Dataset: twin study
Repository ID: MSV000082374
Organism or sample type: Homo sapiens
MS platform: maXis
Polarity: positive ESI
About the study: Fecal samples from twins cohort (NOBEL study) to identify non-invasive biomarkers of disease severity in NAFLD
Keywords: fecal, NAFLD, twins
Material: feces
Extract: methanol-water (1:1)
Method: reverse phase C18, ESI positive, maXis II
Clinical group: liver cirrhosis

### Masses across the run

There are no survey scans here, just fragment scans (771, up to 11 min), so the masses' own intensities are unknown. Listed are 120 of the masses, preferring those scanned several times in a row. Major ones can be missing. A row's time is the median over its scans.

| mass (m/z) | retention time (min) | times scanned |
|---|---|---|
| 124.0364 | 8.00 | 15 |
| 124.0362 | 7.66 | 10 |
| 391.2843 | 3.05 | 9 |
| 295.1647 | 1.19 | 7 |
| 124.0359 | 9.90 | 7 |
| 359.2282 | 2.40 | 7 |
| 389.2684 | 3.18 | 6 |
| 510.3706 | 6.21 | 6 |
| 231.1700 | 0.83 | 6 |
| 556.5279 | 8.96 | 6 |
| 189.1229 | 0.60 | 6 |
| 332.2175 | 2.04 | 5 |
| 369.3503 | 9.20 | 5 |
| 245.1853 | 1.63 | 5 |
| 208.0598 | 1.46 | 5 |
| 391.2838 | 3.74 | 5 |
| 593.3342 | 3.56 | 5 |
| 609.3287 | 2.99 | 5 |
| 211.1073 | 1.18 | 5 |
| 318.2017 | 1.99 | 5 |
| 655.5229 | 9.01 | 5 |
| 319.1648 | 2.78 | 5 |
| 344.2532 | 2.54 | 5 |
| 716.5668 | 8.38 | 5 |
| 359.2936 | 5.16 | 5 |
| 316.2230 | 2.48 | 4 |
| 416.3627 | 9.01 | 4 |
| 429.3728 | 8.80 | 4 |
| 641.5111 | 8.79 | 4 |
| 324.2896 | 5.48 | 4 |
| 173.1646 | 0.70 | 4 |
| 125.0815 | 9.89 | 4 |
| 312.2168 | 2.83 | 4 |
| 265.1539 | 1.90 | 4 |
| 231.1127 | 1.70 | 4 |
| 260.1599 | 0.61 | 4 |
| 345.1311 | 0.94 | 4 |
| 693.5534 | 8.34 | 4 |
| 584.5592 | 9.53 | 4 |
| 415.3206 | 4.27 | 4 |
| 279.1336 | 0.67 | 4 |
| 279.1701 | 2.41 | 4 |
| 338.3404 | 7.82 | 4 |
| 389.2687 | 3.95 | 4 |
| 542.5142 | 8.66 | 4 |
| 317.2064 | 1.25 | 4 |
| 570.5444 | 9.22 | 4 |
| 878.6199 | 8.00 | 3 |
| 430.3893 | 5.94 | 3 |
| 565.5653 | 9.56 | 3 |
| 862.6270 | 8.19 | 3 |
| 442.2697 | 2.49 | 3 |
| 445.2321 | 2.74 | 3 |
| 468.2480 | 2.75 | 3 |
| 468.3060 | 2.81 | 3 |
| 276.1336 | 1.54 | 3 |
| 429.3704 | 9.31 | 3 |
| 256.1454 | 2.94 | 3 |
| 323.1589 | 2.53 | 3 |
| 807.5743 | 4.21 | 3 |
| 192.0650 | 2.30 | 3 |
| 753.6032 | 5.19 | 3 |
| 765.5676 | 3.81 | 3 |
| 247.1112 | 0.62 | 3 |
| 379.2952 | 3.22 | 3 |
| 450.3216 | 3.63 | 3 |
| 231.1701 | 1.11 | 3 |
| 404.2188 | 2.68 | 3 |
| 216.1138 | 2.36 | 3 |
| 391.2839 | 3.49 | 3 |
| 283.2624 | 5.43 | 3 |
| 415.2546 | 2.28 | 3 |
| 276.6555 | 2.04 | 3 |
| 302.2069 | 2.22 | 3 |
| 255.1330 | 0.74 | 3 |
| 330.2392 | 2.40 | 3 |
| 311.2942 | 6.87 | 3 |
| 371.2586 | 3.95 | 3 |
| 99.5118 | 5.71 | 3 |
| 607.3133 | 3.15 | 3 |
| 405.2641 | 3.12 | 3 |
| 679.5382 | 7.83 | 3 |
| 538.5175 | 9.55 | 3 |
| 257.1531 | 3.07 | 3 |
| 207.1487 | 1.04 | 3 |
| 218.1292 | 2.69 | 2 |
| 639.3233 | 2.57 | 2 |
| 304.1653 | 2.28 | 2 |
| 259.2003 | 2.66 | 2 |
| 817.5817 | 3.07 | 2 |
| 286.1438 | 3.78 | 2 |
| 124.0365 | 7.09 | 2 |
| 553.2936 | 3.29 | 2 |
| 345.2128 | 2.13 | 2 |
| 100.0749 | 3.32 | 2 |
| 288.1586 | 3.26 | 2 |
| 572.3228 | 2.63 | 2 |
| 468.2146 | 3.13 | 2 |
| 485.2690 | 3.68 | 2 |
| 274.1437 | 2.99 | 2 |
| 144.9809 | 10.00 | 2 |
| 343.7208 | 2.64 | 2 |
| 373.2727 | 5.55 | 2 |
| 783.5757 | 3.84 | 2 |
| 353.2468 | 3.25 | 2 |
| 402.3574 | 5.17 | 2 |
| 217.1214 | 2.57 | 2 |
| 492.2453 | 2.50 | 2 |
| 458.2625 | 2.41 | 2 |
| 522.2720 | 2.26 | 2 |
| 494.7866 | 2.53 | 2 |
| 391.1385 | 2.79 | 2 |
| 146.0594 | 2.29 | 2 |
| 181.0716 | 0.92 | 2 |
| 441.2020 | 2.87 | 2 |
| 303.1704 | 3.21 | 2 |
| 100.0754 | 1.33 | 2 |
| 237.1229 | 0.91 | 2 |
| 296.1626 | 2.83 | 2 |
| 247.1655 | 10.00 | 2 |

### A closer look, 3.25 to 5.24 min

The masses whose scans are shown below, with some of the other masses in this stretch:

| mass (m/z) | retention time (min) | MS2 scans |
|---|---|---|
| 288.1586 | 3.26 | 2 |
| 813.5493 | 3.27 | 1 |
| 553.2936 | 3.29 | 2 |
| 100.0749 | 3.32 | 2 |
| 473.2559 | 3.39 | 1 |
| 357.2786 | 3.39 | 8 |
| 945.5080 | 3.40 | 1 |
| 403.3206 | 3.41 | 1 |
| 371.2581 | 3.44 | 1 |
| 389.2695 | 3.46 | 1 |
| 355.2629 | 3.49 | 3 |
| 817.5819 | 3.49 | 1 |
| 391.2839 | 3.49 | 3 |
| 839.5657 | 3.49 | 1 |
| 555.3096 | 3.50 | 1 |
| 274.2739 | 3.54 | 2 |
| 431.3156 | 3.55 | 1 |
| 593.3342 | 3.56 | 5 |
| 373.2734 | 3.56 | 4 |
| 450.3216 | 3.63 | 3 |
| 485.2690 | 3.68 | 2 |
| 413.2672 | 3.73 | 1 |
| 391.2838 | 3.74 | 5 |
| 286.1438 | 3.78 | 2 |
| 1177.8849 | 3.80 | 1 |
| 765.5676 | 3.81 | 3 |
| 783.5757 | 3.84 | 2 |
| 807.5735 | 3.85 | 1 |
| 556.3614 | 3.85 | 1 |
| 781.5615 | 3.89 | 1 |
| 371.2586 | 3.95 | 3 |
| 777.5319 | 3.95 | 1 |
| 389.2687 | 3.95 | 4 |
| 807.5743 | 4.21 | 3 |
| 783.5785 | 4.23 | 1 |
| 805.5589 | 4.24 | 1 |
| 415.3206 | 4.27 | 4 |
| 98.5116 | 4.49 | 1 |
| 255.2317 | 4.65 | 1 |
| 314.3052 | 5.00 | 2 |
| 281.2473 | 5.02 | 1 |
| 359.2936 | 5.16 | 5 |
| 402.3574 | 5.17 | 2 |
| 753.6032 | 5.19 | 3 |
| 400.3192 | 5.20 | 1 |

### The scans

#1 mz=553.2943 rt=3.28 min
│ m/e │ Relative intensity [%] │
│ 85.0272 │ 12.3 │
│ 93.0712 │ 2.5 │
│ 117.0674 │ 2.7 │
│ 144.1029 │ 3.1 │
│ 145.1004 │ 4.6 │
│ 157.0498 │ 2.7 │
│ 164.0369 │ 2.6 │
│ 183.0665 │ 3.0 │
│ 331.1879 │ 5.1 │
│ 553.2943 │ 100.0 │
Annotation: Fragments with one fitting formula: 145.1004 C11H13+.

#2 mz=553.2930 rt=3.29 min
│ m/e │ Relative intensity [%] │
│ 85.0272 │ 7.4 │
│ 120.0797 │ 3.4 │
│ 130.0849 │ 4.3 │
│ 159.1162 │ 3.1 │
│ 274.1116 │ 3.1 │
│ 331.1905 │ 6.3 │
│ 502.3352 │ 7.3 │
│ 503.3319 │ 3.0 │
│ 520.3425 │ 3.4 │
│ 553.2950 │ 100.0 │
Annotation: Fragments with one fitting formula: 159.1162 C12H15+.

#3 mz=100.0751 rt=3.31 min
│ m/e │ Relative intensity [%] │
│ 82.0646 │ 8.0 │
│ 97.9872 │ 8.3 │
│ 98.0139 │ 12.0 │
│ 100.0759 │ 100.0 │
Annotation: Likely formula C5H9NO ([M+H]+, ion C5H10NO+).

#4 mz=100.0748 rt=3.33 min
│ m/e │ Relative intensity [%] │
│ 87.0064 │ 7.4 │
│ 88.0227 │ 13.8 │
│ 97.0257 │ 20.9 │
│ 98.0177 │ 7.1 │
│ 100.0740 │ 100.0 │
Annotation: Best ion formula, uncertain: C5H10NO+. This scan alone may not settle the call.

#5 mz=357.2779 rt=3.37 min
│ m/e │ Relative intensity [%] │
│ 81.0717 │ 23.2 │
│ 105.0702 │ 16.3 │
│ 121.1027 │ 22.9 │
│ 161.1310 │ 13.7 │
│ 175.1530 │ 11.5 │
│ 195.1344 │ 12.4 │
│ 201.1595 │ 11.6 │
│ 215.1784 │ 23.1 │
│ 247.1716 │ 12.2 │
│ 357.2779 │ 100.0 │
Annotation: Composition C24H37O2+; not identified further.

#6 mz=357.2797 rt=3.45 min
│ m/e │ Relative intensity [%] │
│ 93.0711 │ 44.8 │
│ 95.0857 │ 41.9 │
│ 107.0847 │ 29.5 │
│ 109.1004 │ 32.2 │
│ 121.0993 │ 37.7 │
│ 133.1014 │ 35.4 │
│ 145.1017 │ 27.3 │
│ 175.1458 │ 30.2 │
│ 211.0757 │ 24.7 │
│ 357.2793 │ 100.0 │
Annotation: Best ion formula, uncertain: C24H37O2+.

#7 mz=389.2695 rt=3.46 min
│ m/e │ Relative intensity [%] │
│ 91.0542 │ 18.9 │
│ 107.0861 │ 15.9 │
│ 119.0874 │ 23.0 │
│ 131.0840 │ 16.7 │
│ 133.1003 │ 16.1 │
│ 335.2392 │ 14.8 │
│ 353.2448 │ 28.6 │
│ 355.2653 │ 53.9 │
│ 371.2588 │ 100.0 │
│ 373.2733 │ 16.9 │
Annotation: [M+H-2H2O]+ of C24H40O6; a weak lead is 2b-Hydroxycholate, CC(CCC(=O)O)C1CCC2C3C(O)CC4CC(O)C(O)CC4(C)C3CC(O)C12C or something close to it. This scan alone may not settle the call. Estimated probability 0.63.
Peak formulas, by exact mass: m/z 91.0542 C7H7+; m/z 107.0861 C8H11+; m/z 131.0840 C10H11+; m/z 133.1003 C10H13+; m/z 353.2448 C24H33O2+ (2 H2O lost); m/z 371.2588 C24H35O3+ (H2O lost)

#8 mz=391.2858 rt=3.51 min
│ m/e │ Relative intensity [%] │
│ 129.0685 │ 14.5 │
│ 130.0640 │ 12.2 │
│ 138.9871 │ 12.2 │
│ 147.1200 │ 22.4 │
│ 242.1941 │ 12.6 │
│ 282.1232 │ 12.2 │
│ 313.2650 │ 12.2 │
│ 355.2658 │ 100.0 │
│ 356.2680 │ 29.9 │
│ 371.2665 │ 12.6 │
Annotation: Composition C24H39O4+; not identified further. This scan alone may not settle the call.

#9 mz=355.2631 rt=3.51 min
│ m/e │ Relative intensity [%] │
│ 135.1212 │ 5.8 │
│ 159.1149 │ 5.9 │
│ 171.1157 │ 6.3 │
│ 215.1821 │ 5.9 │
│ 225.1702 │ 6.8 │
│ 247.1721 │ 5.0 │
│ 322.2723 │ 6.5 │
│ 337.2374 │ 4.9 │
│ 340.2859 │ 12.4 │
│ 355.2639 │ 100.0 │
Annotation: Best ion formula, uncertain: C24H35O2+. May be an in-source fragment.

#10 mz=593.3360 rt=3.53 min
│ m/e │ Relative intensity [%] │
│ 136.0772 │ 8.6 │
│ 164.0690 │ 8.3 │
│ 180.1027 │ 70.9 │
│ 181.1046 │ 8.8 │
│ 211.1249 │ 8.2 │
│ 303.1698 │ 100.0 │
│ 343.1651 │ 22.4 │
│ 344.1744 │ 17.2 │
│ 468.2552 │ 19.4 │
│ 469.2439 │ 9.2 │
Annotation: Tentatively Urobilinogen, CCC1=C(C)C(Cc2[nH]c(Cc3[nH]c(CC4NC(=O)C(C)=C4CC)c(C)c3CCC(=O)O)c(CCC(=O)O)c2C)NC1=O (C33H44N4O6, [M+H]+). Estimated probability 0.68.
Peak formulas, by exact mass: m/z 164.0690 C9H10NO2+; m/z 303.1698 C17H23N2O3+; m/z 343.1651 C19H23N2O4+; m/z 344.1744 C22H22N3O+; m/z 468.2552 C31H34NO3+
Chance of each structure for C33H44N4O6 [M+H]+: 68% Urobilinogen, CCC1=C(C)C(Cc2[nH]c(Cc3[nH]c(CC4NC(=O)C(C)=C4CC)c(C)c3CCC(=O)O)c(CCC(=O)O)c2C)NC1=O; 6% CCC1=C(C)C(Cc2[nH]c(Cc3[nH]c(CC4NC(=O)C(CC)=C4C)c(C)c3CCC(=O)O)c(CCC(=O)O)c2C)NC1=O; 26% something else

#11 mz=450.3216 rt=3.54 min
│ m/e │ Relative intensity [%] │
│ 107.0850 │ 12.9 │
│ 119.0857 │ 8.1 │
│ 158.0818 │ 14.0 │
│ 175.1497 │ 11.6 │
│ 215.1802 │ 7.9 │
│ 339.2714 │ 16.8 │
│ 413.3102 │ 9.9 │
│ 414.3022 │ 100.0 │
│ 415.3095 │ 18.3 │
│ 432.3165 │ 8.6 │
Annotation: Composition C26H44NO5+; not identified further.

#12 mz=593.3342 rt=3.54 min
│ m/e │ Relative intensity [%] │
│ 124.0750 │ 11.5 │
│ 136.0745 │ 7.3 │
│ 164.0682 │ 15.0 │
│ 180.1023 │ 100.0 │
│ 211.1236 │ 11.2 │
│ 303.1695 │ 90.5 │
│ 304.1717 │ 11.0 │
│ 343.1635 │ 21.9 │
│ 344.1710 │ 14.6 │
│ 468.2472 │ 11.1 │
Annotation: Tentatively Urobilinogen, CCC1=C(C)C(Cc2[nH]c(Cc3[nH]c(CC4NC(=O)C(C)=C4CC)c(C)c3CCC(=O)O)c(CCC(=O)O)c2C)NC1=O (C33H44N4O6, [M+H]+). Estimated probability 0.68.
Peak formulas, by exact mass: m/z 124.0750 C7H10NO+; m/z 136.0745 C8H10NO+; m/z 180.1023 C10H14NO2+; m/z 211.1236 C14H15N2+; m/z 303.1695 C17H23N2O3+; m/z 343.1635 C19H23N2O4+; m/z 344.1710 C19H24N2O4+•; m/z 468.2472 C26H34N3O5+
Chance of each structure for C33H44N4O6 [M+H]+: 68% Urobilinogen, CCC1=C(C)C(Cc2[nH]c(Cc3[nH]c(CC4NC(=O)C(C)=C4CC)c(C)c3CCC(=O)O)c(CCC(=O)O)c2C)NC1=O; 6% CCC1=C(C)C(Cc2[nH]c(Cc3[nH]c(CC4NC(=O)C(CC)=C4C)c(C)c3CCC(=O)O)c(CCC(=O)O)c2C)NC1=O; 26% something else

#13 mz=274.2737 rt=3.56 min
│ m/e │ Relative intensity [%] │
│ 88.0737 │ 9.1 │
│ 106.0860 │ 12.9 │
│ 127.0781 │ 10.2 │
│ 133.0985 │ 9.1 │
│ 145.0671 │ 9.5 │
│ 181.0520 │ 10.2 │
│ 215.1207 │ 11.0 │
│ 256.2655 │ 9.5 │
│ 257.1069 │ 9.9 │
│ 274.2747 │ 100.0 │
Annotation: Composition C16H36NO2+; not identified further.

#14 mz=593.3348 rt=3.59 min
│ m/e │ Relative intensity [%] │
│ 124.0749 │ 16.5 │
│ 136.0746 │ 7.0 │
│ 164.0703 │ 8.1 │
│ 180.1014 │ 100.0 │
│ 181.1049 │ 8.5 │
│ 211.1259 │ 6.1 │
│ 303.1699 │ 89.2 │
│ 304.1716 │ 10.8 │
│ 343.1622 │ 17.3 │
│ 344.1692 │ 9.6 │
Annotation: Tentatively Urobilinogen, CCC1=C(C)C(Cc2[nH]c(Cc3[nH]c(CC4NC(=O)C(C)=C4CC)c(C)c3CCC(=O)O)c(CCC(=O)O)c2C)NC1=O (C33H44N4O6, [M+H]+). Estimated probability 0.68.
Peak formulas, by exact mass: m/z 124.0749 C7H10NO+; m/z 136.0746 C8H10NO+; m/z 164.0703 C9H10NO2+; m/z 180.1014 C10H14NO2+; m/z 303.1699 C17H23N2O3+
Chance of each structure for C33H44N4O6 [M+H]+: 68% Urobilinogen, CCC1=C(C)C(Cc2[nH]c(Cc3[nH]c(CC4NC(=O)C(C)=C4CC)c(C)c3CCC(=O)O)c(CCC(=O)O)c2C)NC1=O; 6% CCC1=C(C)C(Cc2[nH]c(Cc3[nH]c(CC4NC(=O)C(CC)=C4C)c(C)c3CCC(=O)O)c(CCC(=O)O)c2C)NC1=O; 26% something else

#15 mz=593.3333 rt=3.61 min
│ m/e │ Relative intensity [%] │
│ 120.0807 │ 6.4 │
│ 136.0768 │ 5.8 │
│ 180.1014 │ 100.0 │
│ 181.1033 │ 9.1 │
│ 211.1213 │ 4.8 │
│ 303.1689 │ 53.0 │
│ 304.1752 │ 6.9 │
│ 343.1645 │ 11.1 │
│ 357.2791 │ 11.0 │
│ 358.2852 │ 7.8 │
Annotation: Tentatively Urobilinogen, CCC1=C(C)C(Cc2[nH]c(Cc3[nH]c(CC4NC(=O)C(C)=C4CC)c(C)c3CCC(=O)O)c(CCC(=O)O)c2C)NC1=O (C33H44N4O6, [M+H]+). Estimated probability 0.68.
Peak formulas, by exact mass: m/z 120.0807 C8H10N+; m/z 180.1014 C10H14NO2+; m/z 211.1213 C14H15N2+; m/z 303.1689 C17H23N2O3+; m/z 343.1645 C19H23N2O4+; m/z 357.2791 C24H37O2+; m/z 358.2852 C22H36N3O+
Chance of each structure for C33H44N4O6 [M+H]+: 68% Urobilinogen, CCC1=C(C)C(Cc2[nH]c(Cc3[nH]c(CC4NC(=O)C(C)=C4CC)c(C)c3CCC(=O)O)c(CCC(=O)O)c2C)NC1=O; 6% CCC1=C(C)C(Cc2[nH]c(Cc3[nH]c(CC4NC(=O)C(CC)=C4C)c(C)c3CCC(=O)O)c(CCC(=O)O)c2C)NC1=O; 26% something else

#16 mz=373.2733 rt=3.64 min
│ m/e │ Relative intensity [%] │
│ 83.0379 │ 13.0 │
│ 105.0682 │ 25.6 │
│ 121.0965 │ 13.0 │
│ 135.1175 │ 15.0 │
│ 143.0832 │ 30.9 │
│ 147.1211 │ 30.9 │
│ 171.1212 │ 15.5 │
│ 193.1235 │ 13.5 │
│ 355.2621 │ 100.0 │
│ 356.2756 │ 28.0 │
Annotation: Composition C24H37O3+; not identified further. Some main peaks are unassigned, so the spectrum may be mixed.

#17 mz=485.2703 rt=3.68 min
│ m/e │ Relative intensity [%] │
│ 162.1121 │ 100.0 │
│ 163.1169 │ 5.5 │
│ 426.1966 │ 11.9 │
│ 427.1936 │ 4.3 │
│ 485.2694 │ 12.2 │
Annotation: Precursor loses C3H9N to 426.1966. Formula candidates: C20H41N2O11+ 0.17.

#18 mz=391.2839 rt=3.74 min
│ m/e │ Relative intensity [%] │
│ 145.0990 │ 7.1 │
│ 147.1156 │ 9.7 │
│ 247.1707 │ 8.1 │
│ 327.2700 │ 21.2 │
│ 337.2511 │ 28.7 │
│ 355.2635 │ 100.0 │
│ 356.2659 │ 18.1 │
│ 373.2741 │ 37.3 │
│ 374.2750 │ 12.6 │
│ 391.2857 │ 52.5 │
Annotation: Composition C24H39O4+; not identified further. Estimated probability 1.00.
Peak formulas, by exact mass: m/z 147.1156 C11H15+; m/z 337.2511 C24H33O+ (3 H2O lost); m/z 355.2635 C24H35O2+ (2 H2O lost); m/z 373.2741 C24H37O3+ (H2O lost); m/z 391.2857 C24H39O4+ (precursor)

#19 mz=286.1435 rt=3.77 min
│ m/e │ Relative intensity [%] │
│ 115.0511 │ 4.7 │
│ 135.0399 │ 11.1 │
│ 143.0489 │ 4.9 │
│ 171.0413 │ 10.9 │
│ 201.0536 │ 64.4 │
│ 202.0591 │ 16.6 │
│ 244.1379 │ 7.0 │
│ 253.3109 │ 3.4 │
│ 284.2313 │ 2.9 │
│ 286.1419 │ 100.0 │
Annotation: Composition C17H20NO3+; not identified further. Estimated probability 1.00. Class: Benzodioxoles.
Peak formulas, by exact mass: m/z 143.0489 C10H7O+; m/z 201.0536 C12H9O3+ (C5H11N lost); m/z 286.1419 C17H20NO3+ (precursor)

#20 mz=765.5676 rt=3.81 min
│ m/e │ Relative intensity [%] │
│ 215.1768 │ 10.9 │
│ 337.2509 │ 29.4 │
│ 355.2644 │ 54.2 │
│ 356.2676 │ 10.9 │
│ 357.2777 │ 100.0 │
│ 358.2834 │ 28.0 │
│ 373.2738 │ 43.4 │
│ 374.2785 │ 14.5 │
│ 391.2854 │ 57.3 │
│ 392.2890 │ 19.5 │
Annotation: Best ion formula, uncertain: C48H77O7+. Estimated probability 0.76.
Peak formulas, by exact mass: m/z 337.2509 C24H33O+; m/z 355.2644 C24H35O2+; m/z 357.2777 C24H37O2+; m/z 373.2738 C24H37O3+; m/z 391.2854 C24H39O4+

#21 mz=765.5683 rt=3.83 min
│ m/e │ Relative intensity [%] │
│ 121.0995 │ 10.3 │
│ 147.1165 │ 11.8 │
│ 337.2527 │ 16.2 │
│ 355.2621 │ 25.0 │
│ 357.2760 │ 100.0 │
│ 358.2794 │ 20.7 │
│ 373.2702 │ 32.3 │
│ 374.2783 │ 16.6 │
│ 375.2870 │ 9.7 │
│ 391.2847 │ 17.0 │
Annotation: Best ion formula, uncertain: C48H77O7+. Estimated probability 0.76.
Peak formulas, by exact mass: m/z 121.0995 C9H13+; m/z 147.1165 C11H15+; m/z 337.2527 C24H33O+; m/z 355.2621 C24H35O2+; m/z 357.2760 C24H37O2+; m/z 373.2702 C24H37O3+; m/z 374.2783 C24H38O3+•; m/z 375.2870 C24H39O3+; m/z 391.2847 C24H39O4+

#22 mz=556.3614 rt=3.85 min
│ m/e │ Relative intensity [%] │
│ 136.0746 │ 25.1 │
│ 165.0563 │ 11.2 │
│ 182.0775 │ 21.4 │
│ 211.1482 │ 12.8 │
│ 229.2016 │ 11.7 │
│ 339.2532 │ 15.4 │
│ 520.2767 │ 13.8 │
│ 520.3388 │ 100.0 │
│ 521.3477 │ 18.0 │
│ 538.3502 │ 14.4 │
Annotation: Best ion formula, uncertain: C33H50NO6+. Estimated probability 0.54.
Peak formulas, by exact mass: m/z 136.0746 C8H10NO+; m/z 165.0563 C12H7N+•; m/z 211.1482 C16H19+; m/z 339.2532 C20H35O4+; m/z 520.3388 C33H46NO4+ (2 H2O lost); m/z 521.3477 C33H47NO4+•; m/z 538.3502 C33H48NO5+ (H2O lost)

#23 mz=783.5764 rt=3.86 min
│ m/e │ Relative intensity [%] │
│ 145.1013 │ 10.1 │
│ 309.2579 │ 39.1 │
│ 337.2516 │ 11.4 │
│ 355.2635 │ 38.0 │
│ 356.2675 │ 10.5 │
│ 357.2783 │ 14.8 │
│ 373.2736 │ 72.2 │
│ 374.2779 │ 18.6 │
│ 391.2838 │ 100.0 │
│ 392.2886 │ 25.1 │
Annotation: [M+H]+ of C48H78O8; a weak lead is CC(CCC(=O)O)C1CCC2C3C(O)CC4CC(OC(=O)CCC(C)C5CCC6C7C(O)CC8CC(O)CCC8(C)C7CC(O)C56C)CCC4(C)C3CCC12C or something close to it. This scan alone may not settle the call. Estimated probability 0.50.
Peak formulas, by exact mass: m/z 145.1013 C11H13+; m/z 309.2579 C23H33+; m/z 337.2516 C24H33O+; m/z 355.2635 C24H35O2+; m/z 357.2783 C24H37O2+; m/z 373.2736 C24H37O3+; m/z 391.2838 C24H39O4+
Chance of each structure for C48H78O8 [M+H]+: 27% CC(CCC(=O)O)C1CCC2C3C(O)CC4CC(OC(=O)CCC(C)C5CCC6C7C(O)CC8CC(O)CCC8(C)C7CC(O)C56C)CCC4(C)C3CCC12C; 7% CC(CCC(=O)OC1CCC2(C)C(C1)CC(O)C1C2CC(O)C2(C)C(C(C)CCC(=O)O)CCC12)C1CCC2C3CCC4CC(O)CCC4(C)C3CC(O)C12C; 5% CC(CCC(=O)OC1CCC2(C)C(C1)CC(O)C1C2CC(O)C2(C)C(C(C)CCC(=O)O)CCC12)C1CCC2C3C(O)CC4CC(O)CCC4(C)C3CCC12C; 61% something else

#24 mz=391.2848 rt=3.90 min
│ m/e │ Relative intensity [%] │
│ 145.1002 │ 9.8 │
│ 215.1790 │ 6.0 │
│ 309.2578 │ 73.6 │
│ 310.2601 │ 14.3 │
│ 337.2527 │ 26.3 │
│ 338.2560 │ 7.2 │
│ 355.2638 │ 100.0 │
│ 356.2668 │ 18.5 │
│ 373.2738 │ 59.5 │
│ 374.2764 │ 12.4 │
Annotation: 12-Ketolithocholic acid, C24H38O4, [M+H]+, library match (level 2). SMILES CC(CCC(=O)O)C1CCC2C3CCC4CC(O)CCC4(C)C3CC(=O)C12C.
Peak formulas, by exact mass: m/z 145.1002 C11H13+; m/z 215.1790 C16H23+; m/z 309.2578 C23H33+; m/z 337.2527 C24H33O+ (3 H2O lost); m/z 355.2638 C24H35O2+ (2 H2O lost); m/z 373.2738 C24H37O3+ (H2O lost)

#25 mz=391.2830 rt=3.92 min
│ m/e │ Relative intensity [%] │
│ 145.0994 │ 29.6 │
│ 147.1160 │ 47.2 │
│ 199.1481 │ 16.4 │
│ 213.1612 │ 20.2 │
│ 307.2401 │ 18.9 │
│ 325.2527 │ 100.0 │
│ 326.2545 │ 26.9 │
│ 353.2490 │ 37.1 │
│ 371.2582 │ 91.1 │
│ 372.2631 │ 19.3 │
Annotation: Composition C24H39O4+; not identified further. Estimated probability 1.00.
Peak formulas, by exact mass: m/z 145.0994 C11H13+; m/z 147.1160 C11H15+; m/z 199.1481 C15H19+; m/z 307.2401 C23H31+; m/z 325.2527 C23H33O+

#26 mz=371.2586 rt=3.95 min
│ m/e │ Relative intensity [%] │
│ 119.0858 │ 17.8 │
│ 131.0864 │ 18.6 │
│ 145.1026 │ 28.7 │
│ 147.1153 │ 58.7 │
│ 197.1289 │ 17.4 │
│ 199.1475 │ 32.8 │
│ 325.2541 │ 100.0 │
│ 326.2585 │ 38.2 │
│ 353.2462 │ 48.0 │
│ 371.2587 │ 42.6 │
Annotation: Composition C24H35O3+; not identified further. This scan alone may not settle the call.

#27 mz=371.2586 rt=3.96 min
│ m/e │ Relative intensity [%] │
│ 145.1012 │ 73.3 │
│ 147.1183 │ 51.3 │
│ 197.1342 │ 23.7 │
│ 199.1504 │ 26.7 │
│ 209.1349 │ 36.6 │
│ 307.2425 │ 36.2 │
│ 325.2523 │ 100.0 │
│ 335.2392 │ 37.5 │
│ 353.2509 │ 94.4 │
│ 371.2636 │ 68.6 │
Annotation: Precursor loses CH2O2 to 325.2523, CH2O2 + H2O to 307.2425. Fragments with one fitting formula: 145.1012 C11H13+. Formula candidates: C21H39O3S+ 0.13.

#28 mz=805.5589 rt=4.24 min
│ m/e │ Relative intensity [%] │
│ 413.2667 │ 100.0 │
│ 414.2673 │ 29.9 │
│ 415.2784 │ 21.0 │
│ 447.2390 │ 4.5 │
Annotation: [M+Na]+ of C48H78O8; a weak lead is CC(CCC(=O)O)C1CCC2C3C(O)CC4CC(OC(=O)CCC(C)C5CCC6C7C(O)CC8CC(O)CCC8(C)C7CC(O)C56C)CCC4(C)C3CCC12C or something close to it. This ion alone may not settle the call. Estimated probability 0.51.
Peak formulas, by exact mass: m/z 415.2784 C24H40NaO4+; m/z 447.2390 C25H35O7+

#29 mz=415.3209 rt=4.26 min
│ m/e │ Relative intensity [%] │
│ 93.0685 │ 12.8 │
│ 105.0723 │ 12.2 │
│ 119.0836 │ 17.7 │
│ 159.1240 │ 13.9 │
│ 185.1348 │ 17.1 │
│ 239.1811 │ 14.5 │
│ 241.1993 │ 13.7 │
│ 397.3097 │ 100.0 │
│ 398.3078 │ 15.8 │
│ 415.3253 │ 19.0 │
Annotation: Composition C27H43O3+; not identified further. Estimated probability 0.98. Class: Steroids and steroid derivatives.
Peak formulas, by exact mass: m/z 93.0685 C7H9+; m/z 397.3097 C27H41O2+ (H2O lost)

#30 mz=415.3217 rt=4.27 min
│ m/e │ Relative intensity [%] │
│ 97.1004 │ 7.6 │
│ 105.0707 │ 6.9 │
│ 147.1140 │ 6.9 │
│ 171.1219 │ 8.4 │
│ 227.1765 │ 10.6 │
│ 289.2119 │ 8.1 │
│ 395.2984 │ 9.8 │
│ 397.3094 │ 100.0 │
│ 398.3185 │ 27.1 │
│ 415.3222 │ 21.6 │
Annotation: [M+H-2H2O]+ of C27H46O5; a weak lead is trihydroxycholestanoic acid, CC(CCCC(C)C1CCC2C3C(O)CC4CC(O)CCC4(C)C3CC(O)C12C)C(=O)O or something close to it. This scan alone may not settle the call. Estimated probability 0.70.
Peak formulas, by exact mass: m/z 97.1004 C7H13+; m/z 105.0707 C8H9+; m/z 397.3094 C27H41O2+ (H2O lost); m/z 398.3185 C27H42O2+•; m/z 415.3222 C27H43O3+ (precursor)
Chance of each structure for C27H46O5 [M+H-2H2O]+: 22% trihydroxycholestanoic acid, CC(CCCC(C)C1CCC2C3C(O)CC4CC(O)CCC4(C)C3CC(O)C12C)C(=O)O; 3% 1beta,3alpha,7alpha-trihydroxy-5beta-cholestan-26-oic acid, CC(CCCC(C)C1CCC2C3C(O)CC4CC(O)CC(O)C4(C)C3CCC12C)C(=O)O; 3% CCC1C(O)C2C(CC(O)C3(C)C(C(C)CC(C)C(=O)O)CCC23)C2(C)CCC(O)CC12; 72% something else

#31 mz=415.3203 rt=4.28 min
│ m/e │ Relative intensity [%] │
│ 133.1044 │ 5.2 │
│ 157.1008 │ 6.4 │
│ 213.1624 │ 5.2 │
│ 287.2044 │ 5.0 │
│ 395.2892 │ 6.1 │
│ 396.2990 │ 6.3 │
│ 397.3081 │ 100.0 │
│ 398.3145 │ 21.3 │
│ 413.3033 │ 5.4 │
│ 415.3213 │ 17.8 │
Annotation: Composition C27H43O3+; not identified further. Estimated probability 1.00.
Peak formulas, by exact mass: m/z 157.1008 C12H13+; m/z 213.1624 C16H21+; m/z 397.3081 C27H41O2+ (H2O lost); m/z 398.3145 C27H42O2+•; m/z 415.3213 C27H43O3+ (precursor)

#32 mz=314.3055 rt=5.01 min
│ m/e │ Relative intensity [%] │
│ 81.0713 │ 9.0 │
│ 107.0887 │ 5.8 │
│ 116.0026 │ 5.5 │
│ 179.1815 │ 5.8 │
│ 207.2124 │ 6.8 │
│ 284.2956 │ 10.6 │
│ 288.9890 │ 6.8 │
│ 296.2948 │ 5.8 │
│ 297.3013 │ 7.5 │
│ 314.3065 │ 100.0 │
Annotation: Best ion formula, uncertain: C19H40NO2+.

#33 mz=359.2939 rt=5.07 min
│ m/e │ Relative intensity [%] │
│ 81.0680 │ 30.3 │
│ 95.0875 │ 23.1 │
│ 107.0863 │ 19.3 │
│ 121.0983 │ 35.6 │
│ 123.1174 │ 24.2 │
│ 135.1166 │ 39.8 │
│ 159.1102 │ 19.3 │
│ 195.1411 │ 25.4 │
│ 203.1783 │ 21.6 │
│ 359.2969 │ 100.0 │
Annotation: Fragments with one fitting formula: 135.1166 C10H15+, 123.1174 C9H15+, 107.0863 C8H11+.

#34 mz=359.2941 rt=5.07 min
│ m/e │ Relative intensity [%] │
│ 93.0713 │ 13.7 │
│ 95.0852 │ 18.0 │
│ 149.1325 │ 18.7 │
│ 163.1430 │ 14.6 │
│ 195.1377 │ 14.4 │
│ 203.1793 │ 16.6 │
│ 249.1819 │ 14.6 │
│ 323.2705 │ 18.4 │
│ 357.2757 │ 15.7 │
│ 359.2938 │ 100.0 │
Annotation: Composition C24H39O2+; not identified further.

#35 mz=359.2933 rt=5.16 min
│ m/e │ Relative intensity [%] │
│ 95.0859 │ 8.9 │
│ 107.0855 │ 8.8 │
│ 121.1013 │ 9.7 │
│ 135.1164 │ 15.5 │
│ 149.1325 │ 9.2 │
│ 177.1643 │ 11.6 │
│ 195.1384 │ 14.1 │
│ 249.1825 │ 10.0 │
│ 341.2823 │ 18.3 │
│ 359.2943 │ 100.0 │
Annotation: Composition C24H39O2+; not identified further. This scan alone may not settle the call. Estimated probability 0.97.
Peak formulas, by exact mass: m/z 95.0859 C7H11+; m/z 107.0855 C8H11+; m/z 121.1013 C9H13+; m/z 135.1164 C10H15+; m/z 149.1325 C11H17+; m/z 177.1643 C13H21+; m/z 195.1384 C12H19O2+; m/z 249.1825 C16H25O2+; m/z 341.2823 C24H37O+ (H2O lost); m/z 359.2943 C24H39O2+ (precursor)

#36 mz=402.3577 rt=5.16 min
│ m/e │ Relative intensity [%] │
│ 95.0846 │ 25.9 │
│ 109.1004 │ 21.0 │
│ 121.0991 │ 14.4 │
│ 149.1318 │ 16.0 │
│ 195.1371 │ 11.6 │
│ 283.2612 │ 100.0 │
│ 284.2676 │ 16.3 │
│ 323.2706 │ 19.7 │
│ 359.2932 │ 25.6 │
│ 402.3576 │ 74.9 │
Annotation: [M]+ of C23H48NO4; a weak lead is 2-hexadecanoyloxyethyl-bis(2-hydroxyethyl)-methylazanium, CCCCCCCCCCCCCCCC(=O)OCC[N+](C)(CCO)CCO or something close to it. This scan alone may not settle the call. Estimated probability 0.64.
Peak formulas, by exact mass: m/z 95.0846 C7H11+; m/z 109.1004 C8H13+; m/z 149.1318 C11H17+; m/z 195.1371 C12H19O2+; m/z 283.2612 C18H35O2+; m/z 402.3576 C23H48NO4+ (precursor)

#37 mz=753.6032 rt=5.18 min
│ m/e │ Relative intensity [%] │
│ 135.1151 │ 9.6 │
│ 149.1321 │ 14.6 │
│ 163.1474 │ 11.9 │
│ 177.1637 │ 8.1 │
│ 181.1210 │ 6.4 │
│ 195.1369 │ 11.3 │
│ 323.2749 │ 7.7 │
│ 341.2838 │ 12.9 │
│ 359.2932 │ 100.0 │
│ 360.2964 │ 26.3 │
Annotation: Composition C48H81O6+; not identified further. Estimated probability 1.00.
Peak formulas, by exact mass: m/z 135.1151 C10H15+; m/z 149.1321 C11H17+; m/z 163.1474 C12H19+; m/z 177.1637 C13H21+; m/z 181.1210 C11H17O2+; m/z 195.1369 C12H19O2+; m/z 341.2838 C24H37O+; m/z 359.2932 C24H39O2+

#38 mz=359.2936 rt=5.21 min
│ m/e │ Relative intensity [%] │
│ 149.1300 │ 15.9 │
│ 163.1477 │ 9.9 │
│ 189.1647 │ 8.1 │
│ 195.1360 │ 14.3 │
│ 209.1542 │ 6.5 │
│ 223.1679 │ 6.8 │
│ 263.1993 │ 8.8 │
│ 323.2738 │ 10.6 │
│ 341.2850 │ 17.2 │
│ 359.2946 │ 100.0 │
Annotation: Composition C24H39O2+; not identified further. Estimated probability 1.00.
Peak formulas, by exact mass: m/z 163.1477 C12H19+; m/z 195.1360 C12H19O2+; m/z 209.1542 C13H21O2+; m/z 223.1679 C14H23O2+; m/z 263.1993 C17H27O2+ (C7H12 lost); m/z 323.2738 C24H35+ (2 H2O lost); m/z 341.2850 C24H37O+ (H2O lost); m/z 359.2946 C24H39O2+ (precursor)

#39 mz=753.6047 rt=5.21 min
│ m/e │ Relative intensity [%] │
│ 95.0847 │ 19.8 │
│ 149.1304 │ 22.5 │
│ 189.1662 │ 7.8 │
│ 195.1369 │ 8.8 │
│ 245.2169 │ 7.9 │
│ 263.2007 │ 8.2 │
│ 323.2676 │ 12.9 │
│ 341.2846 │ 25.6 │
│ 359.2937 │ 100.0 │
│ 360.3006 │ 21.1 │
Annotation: Composition C48H81O6+; not identified further. Estimated probability 1.00.
Peak formulas, by exact mass: m/z 95.0847 C7H11+; m/z 195.1369 C12H19O2+; m/z 263.2007 C17H27O2+; m/z 341.2846 C24H37O+; m/z 359.2937 C24H39O2+; m/z 360.3006 C24H40O2+•

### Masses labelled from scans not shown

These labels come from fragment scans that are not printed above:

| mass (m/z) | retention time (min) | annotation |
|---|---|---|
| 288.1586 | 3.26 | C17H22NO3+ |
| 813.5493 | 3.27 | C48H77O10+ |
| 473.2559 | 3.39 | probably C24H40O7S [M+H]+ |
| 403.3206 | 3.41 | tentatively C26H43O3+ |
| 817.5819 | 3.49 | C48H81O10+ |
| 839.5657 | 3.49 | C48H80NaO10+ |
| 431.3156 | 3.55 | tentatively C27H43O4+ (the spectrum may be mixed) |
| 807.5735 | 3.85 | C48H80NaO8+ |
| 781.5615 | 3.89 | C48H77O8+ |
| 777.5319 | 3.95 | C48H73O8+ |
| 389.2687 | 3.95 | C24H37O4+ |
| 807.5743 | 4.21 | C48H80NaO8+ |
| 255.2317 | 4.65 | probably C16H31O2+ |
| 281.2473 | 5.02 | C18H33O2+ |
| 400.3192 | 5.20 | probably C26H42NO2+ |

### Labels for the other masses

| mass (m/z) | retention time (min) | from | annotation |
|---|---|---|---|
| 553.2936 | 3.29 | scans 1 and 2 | no label |
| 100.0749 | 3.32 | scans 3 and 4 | probably C5H9NO [M+H]+ |
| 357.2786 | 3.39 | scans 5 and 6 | probably C24H37O2+ |
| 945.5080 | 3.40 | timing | probably [2M+H]+ of the molecule that gives 473.2559 (C24H40O7S) |
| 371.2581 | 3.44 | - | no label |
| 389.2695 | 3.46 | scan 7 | tentatively 2b-Hydroxycholate or an isomer, C24H40O6 [M+H-2H2O]+ |
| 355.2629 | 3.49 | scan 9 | tentatively C24H35O2+ |
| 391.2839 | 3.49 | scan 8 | probably C24H39O4+ |
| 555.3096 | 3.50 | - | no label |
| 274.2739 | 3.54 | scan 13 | probably C16H36NO2+ |
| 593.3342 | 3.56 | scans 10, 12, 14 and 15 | tentatively Urobilinogen, C33H44N4O6 [M+H]+ |
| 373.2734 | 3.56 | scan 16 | probably C24H37O3+ (the spectrum may be mixed) |
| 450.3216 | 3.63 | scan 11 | probably C26H44NO5+ |
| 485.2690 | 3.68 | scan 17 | no label |
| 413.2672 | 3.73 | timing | probably [M+Na]+ of the molecule that gives 391.2838 (putatively 12-Ketolithocholic acid) |
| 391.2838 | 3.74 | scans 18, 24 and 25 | putatively 12-Ketolithocholic acid, C24H38O4 [M+H]+ |
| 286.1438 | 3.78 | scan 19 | C17H20NO3+ |
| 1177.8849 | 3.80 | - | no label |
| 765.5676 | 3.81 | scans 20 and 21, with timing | probably [M+H-H2O]+ of the molecule that gives 783.5757 (C48H78O8) |
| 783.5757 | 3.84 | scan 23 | tentatively CC(CCC(=O)O)C1CCC2C3C(O)CC4CC(OC(=O)CCC(C)C5CCC6C7C(O)CC8CC(O)CCC8(C)C7CC(O)C56C)CCC4(C)C3CCC12C or an isomer, C48H78O8 [M+H]+ |
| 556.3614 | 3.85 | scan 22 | tentatively C33H50NO6+ |
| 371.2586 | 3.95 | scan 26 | probably C24H35O3+ |
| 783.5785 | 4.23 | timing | probably [M+H]+ of the molecule that gives 805.5589 (C48H78O8) |
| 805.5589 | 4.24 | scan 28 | tentatively CC(CCC(=O)O)C1CCC2C3C(O)CC4CC(OC(=O)CCC(C)C5CCC6C7C(O)CC8CC(O)CCC8(C)C7CC(O)C56C)CCC4(C)C3CCC12C or an isomer, C48H78O8 [M+Na]+ |
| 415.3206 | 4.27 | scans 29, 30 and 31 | tentatively trihydroxycholestanoic acid or an isomer, C27H46O5 [M+H-2H2O]+ |
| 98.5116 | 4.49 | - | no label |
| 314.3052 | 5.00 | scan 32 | tentatively C19H40NO2+ |
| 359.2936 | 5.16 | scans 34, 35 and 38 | probably C24H39O2+ |
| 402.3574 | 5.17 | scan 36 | tentatively 2-hexadecanoyloxyethyl-bis(2-hydroxyethyl)-methylazanium or an isomer, C23H48NO4 [M]+, usually a lab contaminant |
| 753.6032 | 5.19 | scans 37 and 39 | C48H81O6+ |

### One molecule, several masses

- At 3.39 min, 2 masses probably come from one molecule, C24H40O7S: 473.2559 [M+H]+ and 945.5080 [2M+H]+.
- At 3.74 min, 2 masses probably come from one molecule, putatively 12-Ketolithocholic acid (C24H38O4): 391.2838 [M+H]+ and 413.2672 [M+Na]+.
- At 3.84 min, 2 masses probably come from one molecule, tentatively CC(CCC(=O)O)C1CCC2C3C(O)CC4CC(OC(=O)CCC(C)C5CCC6C7C(O)CC8CC(O)CCC8(C)C7CC(O)C56C)CCC4(C)C3CCC12C or an isomer (C48H78O8): 783.5757 [M+H]+ and 765.5676 [M+H-H2O]+.
- At 4.24 min, 2 masses probably come from one molecule, tentatively CC(CCC(=O)O)C1CCC2C3C(O)CC4CC(OC(=O)CCC(C)C5CCC6C7C(O)CC8CC(O)CCC8(C)C7CC(O)C56C)CCC4(C)C3CCC12C or an isomer (C48H78O8): 805.5589 [M+Na]+ and 783.5785 [M+H]+.